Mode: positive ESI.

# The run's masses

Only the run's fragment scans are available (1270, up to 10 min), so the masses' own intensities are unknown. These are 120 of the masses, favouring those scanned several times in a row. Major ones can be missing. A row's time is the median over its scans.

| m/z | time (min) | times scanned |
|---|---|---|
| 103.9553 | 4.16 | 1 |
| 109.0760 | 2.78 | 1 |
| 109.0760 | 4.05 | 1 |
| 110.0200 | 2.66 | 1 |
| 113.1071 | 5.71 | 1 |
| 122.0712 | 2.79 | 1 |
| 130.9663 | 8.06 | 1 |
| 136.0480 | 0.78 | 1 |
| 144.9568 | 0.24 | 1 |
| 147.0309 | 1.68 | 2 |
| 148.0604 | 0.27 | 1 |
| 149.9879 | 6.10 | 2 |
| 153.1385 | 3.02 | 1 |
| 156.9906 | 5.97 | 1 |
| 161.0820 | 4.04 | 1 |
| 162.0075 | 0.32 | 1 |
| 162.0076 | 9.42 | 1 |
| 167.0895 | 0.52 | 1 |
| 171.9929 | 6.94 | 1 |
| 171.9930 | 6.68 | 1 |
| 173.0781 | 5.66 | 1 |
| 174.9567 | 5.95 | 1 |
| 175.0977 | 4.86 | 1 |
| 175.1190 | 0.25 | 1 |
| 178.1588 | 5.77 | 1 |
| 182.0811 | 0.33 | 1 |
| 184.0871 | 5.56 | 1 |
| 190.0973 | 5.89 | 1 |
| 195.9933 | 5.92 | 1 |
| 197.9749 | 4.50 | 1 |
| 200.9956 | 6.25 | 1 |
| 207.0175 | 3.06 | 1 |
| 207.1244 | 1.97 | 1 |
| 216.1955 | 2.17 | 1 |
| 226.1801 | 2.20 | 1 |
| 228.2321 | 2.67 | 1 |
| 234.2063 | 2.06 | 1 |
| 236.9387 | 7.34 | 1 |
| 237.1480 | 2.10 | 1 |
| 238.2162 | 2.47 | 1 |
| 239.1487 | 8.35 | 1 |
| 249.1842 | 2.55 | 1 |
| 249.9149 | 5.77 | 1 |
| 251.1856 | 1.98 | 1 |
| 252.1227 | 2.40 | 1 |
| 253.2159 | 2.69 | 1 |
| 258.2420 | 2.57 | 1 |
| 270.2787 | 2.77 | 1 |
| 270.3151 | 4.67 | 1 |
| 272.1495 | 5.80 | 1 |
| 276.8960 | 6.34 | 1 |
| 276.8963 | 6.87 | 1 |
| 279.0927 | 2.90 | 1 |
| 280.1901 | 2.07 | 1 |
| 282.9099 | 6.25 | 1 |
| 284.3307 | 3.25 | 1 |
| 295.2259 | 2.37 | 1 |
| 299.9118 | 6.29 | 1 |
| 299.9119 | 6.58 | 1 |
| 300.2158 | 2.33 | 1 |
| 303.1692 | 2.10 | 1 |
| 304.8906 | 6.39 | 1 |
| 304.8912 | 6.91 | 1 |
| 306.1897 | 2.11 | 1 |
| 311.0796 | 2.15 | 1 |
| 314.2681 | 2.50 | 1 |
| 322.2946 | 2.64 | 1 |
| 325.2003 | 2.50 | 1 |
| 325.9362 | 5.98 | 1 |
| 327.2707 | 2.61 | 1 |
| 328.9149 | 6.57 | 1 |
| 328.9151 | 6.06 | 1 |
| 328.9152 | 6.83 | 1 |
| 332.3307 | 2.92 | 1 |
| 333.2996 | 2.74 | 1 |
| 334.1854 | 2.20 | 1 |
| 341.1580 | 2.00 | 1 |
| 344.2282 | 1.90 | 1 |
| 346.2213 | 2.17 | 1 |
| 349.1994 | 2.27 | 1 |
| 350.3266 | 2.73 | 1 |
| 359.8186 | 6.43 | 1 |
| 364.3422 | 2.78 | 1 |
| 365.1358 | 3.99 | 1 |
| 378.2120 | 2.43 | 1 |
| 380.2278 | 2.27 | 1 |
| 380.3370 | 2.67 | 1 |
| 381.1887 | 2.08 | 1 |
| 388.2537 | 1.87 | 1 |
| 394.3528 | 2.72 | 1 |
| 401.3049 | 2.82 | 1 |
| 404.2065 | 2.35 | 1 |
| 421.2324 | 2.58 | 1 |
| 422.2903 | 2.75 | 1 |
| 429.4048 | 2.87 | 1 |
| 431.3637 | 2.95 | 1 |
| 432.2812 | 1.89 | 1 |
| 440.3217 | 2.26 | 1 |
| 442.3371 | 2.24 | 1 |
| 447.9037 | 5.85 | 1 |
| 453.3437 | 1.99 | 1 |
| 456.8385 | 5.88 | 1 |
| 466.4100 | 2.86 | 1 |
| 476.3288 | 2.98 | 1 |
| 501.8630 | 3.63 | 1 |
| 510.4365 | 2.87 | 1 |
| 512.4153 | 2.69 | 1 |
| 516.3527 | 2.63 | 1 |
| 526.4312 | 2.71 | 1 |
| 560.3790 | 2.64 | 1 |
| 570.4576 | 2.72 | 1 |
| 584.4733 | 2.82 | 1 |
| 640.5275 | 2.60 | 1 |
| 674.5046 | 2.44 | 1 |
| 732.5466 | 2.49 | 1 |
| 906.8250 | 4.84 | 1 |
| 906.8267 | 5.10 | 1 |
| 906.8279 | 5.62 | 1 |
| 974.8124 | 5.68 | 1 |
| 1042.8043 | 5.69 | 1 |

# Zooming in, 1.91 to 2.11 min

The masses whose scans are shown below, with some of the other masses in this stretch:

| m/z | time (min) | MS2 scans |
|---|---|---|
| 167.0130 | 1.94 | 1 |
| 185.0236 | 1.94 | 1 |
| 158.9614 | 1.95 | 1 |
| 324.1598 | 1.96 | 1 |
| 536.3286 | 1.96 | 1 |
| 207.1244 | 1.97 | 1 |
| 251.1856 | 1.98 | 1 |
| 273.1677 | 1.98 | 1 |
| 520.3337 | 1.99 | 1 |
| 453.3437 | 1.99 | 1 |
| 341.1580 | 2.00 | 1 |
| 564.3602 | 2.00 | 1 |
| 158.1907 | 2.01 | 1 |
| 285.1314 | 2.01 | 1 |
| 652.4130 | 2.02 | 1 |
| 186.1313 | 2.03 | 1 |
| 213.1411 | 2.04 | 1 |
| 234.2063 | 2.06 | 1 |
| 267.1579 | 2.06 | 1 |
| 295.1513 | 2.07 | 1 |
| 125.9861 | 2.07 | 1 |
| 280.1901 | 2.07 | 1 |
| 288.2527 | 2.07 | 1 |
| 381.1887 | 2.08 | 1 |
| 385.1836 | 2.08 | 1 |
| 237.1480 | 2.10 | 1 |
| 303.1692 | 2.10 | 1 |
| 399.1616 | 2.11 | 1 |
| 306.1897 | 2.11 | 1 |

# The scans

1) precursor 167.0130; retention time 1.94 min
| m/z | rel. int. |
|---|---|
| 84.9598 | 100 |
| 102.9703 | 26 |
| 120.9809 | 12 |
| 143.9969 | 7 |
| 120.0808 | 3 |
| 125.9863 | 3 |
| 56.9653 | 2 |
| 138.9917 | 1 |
Reads as inorganic or metal-containing ion. Confidence 0.80.

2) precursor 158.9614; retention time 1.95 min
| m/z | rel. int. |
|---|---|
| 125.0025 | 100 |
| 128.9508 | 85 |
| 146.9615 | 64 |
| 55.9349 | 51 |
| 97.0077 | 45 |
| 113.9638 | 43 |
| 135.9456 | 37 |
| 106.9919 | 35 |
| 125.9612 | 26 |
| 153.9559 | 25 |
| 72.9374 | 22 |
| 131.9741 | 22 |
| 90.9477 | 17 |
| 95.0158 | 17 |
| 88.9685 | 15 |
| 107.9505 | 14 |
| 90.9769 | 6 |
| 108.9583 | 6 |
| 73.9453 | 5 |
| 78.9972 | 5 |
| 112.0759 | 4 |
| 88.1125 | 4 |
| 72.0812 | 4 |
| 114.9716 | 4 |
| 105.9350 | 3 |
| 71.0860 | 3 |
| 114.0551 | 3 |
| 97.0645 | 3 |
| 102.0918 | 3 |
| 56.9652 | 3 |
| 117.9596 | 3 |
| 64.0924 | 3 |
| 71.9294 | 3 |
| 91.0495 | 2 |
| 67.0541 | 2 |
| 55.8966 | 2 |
Reads as salt cluster ion. Confidence 0.80.

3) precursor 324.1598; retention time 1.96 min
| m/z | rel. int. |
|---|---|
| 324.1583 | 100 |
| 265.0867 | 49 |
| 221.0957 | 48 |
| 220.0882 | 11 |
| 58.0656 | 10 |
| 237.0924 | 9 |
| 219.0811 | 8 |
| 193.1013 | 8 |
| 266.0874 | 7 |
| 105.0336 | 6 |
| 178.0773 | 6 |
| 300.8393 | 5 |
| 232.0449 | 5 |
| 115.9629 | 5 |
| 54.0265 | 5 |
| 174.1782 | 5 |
Ion formula C20H22NO3+; adduct and structure open. Confidence 1.00.
Fragment ions:
  58.0656 C3H8N+
  105.0336 C7H5O+
  178.0773 C14H10+•
  193.1013 C15H13+
  219.0811 C16H11O+
  220.0882 C16H12O+•
  221.0957 C16H13O+
  265.0867 C17H13O3+ loss of C3H9N
  324.1583 C20H22NO3+ (precursor)

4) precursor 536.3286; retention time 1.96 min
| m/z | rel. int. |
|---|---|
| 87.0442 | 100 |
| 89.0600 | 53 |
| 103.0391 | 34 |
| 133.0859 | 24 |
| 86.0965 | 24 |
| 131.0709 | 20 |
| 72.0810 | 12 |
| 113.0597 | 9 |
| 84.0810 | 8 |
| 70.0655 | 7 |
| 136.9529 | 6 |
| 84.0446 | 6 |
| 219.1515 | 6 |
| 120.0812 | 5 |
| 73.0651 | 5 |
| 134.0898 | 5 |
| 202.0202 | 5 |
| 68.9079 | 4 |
Ion formula probably C22H50NO13+. Confidence 0.84.
Fragment ions:
  73.0651 C4H9O+
  87.0442 C4H7O2+
  89.0600 C4H9O2+
  103.0391 C4H7O3+
  113.0597 C6H9O2+
  131.0709 C6H11O3+
  133.0859 C6H13O3+
  202.0202 C3H8NO9+

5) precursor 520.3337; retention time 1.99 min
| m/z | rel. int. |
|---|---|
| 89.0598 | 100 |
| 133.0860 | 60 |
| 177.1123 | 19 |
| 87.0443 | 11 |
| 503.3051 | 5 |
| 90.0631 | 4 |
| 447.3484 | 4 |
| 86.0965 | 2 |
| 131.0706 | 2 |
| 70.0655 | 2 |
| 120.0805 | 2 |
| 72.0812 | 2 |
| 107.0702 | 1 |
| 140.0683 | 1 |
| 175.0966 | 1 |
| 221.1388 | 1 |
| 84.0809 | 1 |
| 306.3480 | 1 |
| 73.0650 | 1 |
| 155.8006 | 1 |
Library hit: undecaethylene glycol; C22H46O12; [M+NH4]+; OCCOCCOCCOCCOCCOCCOCCOCCOCCOCCOCCO.
Fragment ions:
  73.0650 C4H9O+
  87.0443 C4H7O2+
  89.0598 C4H9O2+
  131.0706 C6H11O3+
  133.0860 C6H13O3+
  175.0966 C8H15O4+
  177.1123 C8H17O4+
  221.1388 C10H21O5+
  503.3051 C22H47O12+ loss of NH3

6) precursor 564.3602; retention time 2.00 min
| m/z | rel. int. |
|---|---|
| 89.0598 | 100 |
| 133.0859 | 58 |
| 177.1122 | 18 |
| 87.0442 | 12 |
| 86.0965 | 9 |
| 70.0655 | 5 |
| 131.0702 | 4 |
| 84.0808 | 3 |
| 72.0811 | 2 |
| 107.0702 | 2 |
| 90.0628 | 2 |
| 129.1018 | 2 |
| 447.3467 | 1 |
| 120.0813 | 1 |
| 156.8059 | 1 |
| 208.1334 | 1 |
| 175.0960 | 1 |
Ion formula C24H54NO13+; adduct and structure open. Confidence 1.00. Class: Organooxygen compounds.
Fragment ions:
  87.0442 C4H7O2+
  89.0598 C4H9O2+
  131.0702 C6H11O3+
  133.0859 C6H13O3+
  177.1122 C8H17O4+

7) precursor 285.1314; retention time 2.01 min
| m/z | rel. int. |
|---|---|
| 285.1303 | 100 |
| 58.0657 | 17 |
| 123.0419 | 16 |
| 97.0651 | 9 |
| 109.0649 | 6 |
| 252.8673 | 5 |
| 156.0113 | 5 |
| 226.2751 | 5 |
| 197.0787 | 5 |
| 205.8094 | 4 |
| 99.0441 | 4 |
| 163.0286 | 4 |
Small ions: 109.0649 C7H9O+, 99.0441 C5H7O2+, 97.0651 C6H9O+, 58.0657 C3H8N+.

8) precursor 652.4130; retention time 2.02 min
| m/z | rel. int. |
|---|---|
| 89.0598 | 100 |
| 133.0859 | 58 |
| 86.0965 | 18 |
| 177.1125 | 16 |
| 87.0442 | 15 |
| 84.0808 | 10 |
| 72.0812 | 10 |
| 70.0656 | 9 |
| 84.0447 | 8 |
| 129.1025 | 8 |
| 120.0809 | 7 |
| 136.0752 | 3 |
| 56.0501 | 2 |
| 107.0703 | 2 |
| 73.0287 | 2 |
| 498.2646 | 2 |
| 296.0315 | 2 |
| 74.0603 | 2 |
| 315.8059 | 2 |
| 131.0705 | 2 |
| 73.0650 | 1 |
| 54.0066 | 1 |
Likely HO-PEG14-OH, OCCOCCOCCOCCOCCOCCOCCOCCOCCOCCOCCOCCOCCOCCO (C28H58O15, [M+NH4]+). Confidence 0.83. Class: Organooxygen compounds.
Fragment ions:
  87.0442 C4H7O2+
  89.0598 C4H9O2+
  133.0859 C6H13O3+
  177.1125 C8H17O4+
Possible structures for C28H58O15 [M+NH4]+ (probability):
  HO-PEG14-OH, OCCOCCOCCOCCOCCOCCOCCOCCOCCOCCOCCOCCOCCOCCO: 83%
  none of these: 17%

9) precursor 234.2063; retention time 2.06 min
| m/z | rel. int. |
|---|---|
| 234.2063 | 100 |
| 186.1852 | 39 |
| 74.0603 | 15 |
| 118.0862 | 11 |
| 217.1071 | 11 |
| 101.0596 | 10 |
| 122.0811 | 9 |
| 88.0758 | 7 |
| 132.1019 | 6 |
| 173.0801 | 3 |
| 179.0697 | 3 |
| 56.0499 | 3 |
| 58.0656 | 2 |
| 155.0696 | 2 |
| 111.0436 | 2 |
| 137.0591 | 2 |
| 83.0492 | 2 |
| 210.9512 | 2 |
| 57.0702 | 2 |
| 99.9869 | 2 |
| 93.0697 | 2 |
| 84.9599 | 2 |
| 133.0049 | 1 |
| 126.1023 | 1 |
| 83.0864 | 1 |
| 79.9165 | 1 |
C12H28NO3+; most likely C12H27NO3 as [M+H]+. No structure assigned. Confidence 0.77.
Fragment ions:
  56.0499 C3H6N+
  57.0702 C4H9+
  58.0656 C3H8N+
  74.0603 C3H8NO+
  83.0492 C5H7O+
  88.0758 C4H10NO+
  93.0697 C7H9+
  101.0596 C5H9O2+
  118.0862 C5H12NO2+
  122.0811 C4H12NO3+
  132.1019 C6H14NO2+
  186.1852 C11H24NO+ loss of CH4O2
  234.2063 C12H28NO3+ (precursor)
Possible structures for C12H27NO3 [M+H]+ (probability):
  N,N-bis(2-hydroxyethyl)octan-1-amine oxide, CCCCCCCC[N+]([O-])(CCO)CCO: 52%
  CCCCC(CC)C[N+]([O-])(CCO)CCO (in silico): 3%
  none of these: 45%

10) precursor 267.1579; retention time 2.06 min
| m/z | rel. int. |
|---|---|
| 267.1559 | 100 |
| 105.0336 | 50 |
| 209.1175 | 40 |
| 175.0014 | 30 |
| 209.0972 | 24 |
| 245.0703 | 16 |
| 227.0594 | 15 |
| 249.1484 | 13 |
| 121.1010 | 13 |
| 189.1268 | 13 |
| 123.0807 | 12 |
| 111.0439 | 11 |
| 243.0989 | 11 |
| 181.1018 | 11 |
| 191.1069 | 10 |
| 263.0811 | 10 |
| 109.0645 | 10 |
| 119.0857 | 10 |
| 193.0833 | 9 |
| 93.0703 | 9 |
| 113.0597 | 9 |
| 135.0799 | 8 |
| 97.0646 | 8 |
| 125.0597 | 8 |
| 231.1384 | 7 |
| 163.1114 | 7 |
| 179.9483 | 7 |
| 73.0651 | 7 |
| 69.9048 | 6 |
Mass differences fit H2O to 249.1484, C6H10O4 to 121.1010. Small ions: 125.0597 C7H9O2+, 123.0807 C8H11O+, 121.1010 C9H13+, 119.0857 C9H11+, 113.0597 C6H9O2+, 93.0703 C7H9+, 73.0651 C4H9O+.

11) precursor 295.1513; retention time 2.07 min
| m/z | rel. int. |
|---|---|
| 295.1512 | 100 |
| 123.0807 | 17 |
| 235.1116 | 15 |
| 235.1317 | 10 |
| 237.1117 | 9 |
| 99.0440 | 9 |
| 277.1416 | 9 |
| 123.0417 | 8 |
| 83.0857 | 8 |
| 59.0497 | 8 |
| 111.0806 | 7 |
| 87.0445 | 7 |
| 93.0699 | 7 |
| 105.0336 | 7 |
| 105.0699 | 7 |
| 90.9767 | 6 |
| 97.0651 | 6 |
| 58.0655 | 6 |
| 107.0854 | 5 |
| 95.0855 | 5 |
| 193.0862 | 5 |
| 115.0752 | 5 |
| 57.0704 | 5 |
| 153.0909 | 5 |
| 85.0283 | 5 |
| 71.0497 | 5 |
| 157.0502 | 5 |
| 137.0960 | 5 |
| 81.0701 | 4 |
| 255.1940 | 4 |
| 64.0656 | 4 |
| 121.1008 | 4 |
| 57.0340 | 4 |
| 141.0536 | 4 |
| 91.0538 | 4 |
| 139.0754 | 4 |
Ion formula probably C14H24NaO5+. Confidence 0.56.
Fragment ions:
  57.0340 C3H5O+
  57.0704 C4H9+
  59.0497 C3H7O+
  71.0497 C4H7O+
  81.0701 C6H9+
  83.0857 C6H11+
  85.0283 C4H5O2+
  87.0445 C4H7O2+
  91.0538 C7H7+
  93.0699 C7H9+
  95.0855 C7H11+
  97.0651 C6H9O+
  99.0440 C5H7O2+
  105.0336 C7H5O+
  105.0699 C8H9+
  107.0854 C8H11+
  111.0806 C7H11O+
  115.0752 C6H11O2+
  121.1008 C9H13+
  123.0417 C5H8NaO2+
  123.0807 C8H11O+
  137.0960 C9H13O+
  139.0754 C8H11O2+
  153.0909 C9H13O2+
  157.0502 C7H9O4+
  193.0862 C11H13O3+
  235.1317 C12H20NaO3+ loss of C2H4O2
  277.1416 C14H22NaO4+ loss of H2O
  295.1512 C14H24NaO5+ (precursor)

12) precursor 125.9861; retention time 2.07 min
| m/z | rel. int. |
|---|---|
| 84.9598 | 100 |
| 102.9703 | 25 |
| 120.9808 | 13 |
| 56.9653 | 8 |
Probably not a sample metabolite as such: calcium adduct ion, CaC3H4NO2+. Confidence 0.65.

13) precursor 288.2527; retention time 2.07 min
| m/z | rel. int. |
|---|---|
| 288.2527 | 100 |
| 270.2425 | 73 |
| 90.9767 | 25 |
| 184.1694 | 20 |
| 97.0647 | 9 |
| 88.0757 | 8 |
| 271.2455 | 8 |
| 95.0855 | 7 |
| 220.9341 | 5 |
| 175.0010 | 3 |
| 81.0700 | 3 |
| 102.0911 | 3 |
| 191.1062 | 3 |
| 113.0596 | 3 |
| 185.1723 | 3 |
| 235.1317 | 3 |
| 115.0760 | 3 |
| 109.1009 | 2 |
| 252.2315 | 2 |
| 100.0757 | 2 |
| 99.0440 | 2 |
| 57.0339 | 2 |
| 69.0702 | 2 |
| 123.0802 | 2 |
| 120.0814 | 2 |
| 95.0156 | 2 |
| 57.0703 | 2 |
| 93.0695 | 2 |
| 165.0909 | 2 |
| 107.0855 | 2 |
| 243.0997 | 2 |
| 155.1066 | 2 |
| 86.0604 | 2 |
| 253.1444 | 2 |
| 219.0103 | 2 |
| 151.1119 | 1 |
C16H34NO3+; most likely C16H33NO3 as [M+H]+. No structure assigned. Confidence 0.73.
Fragment ions:
  81.0700 C6H9+
  88.0757 C4H10NO+
  95.0855 C7H11+
  97.0647 C6H9O+
  184.1694 C11H22NO+
  270.2425 C16H32NO2+ loss of H2O
  288.2527 C16H34NO3+ (precursor)

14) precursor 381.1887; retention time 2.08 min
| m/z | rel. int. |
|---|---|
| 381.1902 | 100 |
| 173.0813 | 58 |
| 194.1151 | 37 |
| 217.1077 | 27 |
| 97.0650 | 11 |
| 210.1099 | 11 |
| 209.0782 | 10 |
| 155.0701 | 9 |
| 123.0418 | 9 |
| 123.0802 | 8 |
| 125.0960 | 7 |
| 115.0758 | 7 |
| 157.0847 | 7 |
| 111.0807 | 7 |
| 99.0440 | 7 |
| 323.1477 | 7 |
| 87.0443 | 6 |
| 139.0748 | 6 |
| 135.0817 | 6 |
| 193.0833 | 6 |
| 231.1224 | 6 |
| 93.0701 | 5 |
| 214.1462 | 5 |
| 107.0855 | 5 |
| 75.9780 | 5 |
Ion formula probably C18H30NaO7+. Another ion of the same compound would help confirm this. Confidence 0.71.
Fragment ions:
  87.0443 C4H7O2+
  93.0701 C7H9+
  97.0650 C6H9O+
  99.0440 C5H7O2+
  107.0855 C8H11+
  111.0807 C7H11O+
  115.0758 C6H11O2+
  123.0418 C5H8NaO2+
  123.0802 C8H11O+
  125.0960 C8H13O+
  139.0748 C8H11O2+
  155.0701 C8H11O3+
  173.0813 C8H13O4+
  193.0833 C9H14NaO3+
  209.0782 C9H14NaO4+
  217.1077 C10H17O5+
  231.1224 C11H19O5+
  381.1902 C18H30NaO7+ (precursor)

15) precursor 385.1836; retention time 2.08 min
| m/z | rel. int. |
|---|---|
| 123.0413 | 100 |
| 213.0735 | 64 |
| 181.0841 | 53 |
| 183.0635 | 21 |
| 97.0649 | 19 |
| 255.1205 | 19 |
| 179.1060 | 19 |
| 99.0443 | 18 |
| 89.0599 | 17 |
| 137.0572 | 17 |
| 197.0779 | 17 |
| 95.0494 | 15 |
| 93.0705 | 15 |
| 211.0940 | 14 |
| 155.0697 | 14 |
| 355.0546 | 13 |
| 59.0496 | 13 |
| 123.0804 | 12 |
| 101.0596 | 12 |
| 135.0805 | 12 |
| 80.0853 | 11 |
C17H30NaO8+; most likely C17H30O8 as [M+Na]+. No structure assigned. A better scan would help confirm this. Confidence 0.70.
Fragment ions:
  59.0496 C3H7O+
  89.0599 C4H9O2+
  93.0705 C7H9+
  95.0494 C6H7O+
  97.0649 C6H9O+
  99.0443 C5H7O2+
  101.0596 C5H9O2+
  123.0413 C5H8NaO2+
  123.0804 C8H11O+
  135.0805 C9H11O+
  137.0572 C6H10NaO2+
  155.0697 C8H11O3+
  179.1060 C11H15O2+
  181.0841 C8H14NaO3+
  183.0635 C7H12NaO4+
  197.0779 C8H14NaO4+
  211.0940 C9H16NaO4+
  213.0735 C8H14NaO5+
  255.1205 C11H20NaO5+

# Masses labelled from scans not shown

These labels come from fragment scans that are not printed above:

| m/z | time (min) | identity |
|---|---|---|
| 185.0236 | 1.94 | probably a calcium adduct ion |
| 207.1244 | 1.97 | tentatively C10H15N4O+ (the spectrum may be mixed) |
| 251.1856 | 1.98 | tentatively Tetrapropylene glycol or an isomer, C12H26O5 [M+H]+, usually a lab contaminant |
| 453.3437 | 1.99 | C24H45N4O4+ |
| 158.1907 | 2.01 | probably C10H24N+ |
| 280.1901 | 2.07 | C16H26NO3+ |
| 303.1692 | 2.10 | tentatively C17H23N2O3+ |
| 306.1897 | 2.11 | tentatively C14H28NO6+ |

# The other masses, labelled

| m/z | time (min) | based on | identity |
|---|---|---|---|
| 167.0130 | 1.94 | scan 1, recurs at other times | probably an inorganic or metal-containing ion (perhaps background, or a peak's tail) |
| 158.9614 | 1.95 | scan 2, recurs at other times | probably a salt cluster ion (perhaps background, or a peak's tail) |
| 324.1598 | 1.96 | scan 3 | C20H22NO3+ |
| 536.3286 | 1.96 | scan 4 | tentatively C22H50NO13+ |
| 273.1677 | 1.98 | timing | probably [M+Na]+ of the molecule that gives 251.1856 (tentatively Tetrapropylene glycol or an isomer), usually a lab contaminant |
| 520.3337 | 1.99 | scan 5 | putatively undecaethylene glycol, C22H46O12 [M+NH4]+, usually a lab contaminant |
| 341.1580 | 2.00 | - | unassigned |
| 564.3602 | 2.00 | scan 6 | C24H54NO13+ |
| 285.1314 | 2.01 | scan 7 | unassigned |
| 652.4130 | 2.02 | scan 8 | likely HO-PEG14-OH, C28H58O15 [M+NH4]+, usually a lab contaminant |
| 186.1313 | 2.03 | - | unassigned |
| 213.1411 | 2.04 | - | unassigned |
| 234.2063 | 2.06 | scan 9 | probably C12H27NO3 [M+H]+ |
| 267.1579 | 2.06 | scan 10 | unassigned |
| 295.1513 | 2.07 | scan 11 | tentatively C14H24NaO5+ |
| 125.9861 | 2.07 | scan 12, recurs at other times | probably a calcium adduct ion (perhaps background, or a peak's tail) |
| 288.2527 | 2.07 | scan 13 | probably C16H33NO3 [M+H]+ |
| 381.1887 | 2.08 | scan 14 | tentatively C18H30NaO7+ |
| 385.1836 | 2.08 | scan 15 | probably C17H30O8 [M+Na]+ |
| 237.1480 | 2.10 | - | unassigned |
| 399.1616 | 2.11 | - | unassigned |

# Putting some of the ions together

- At 1.98 min, 2 masses probably come from one molecule, tentatively Tetrapropylene glycol or an isomer (C12H26O5), usually a lab contaminant: 251.1856 [M+H]+ and 273.1677 [M+Na]+.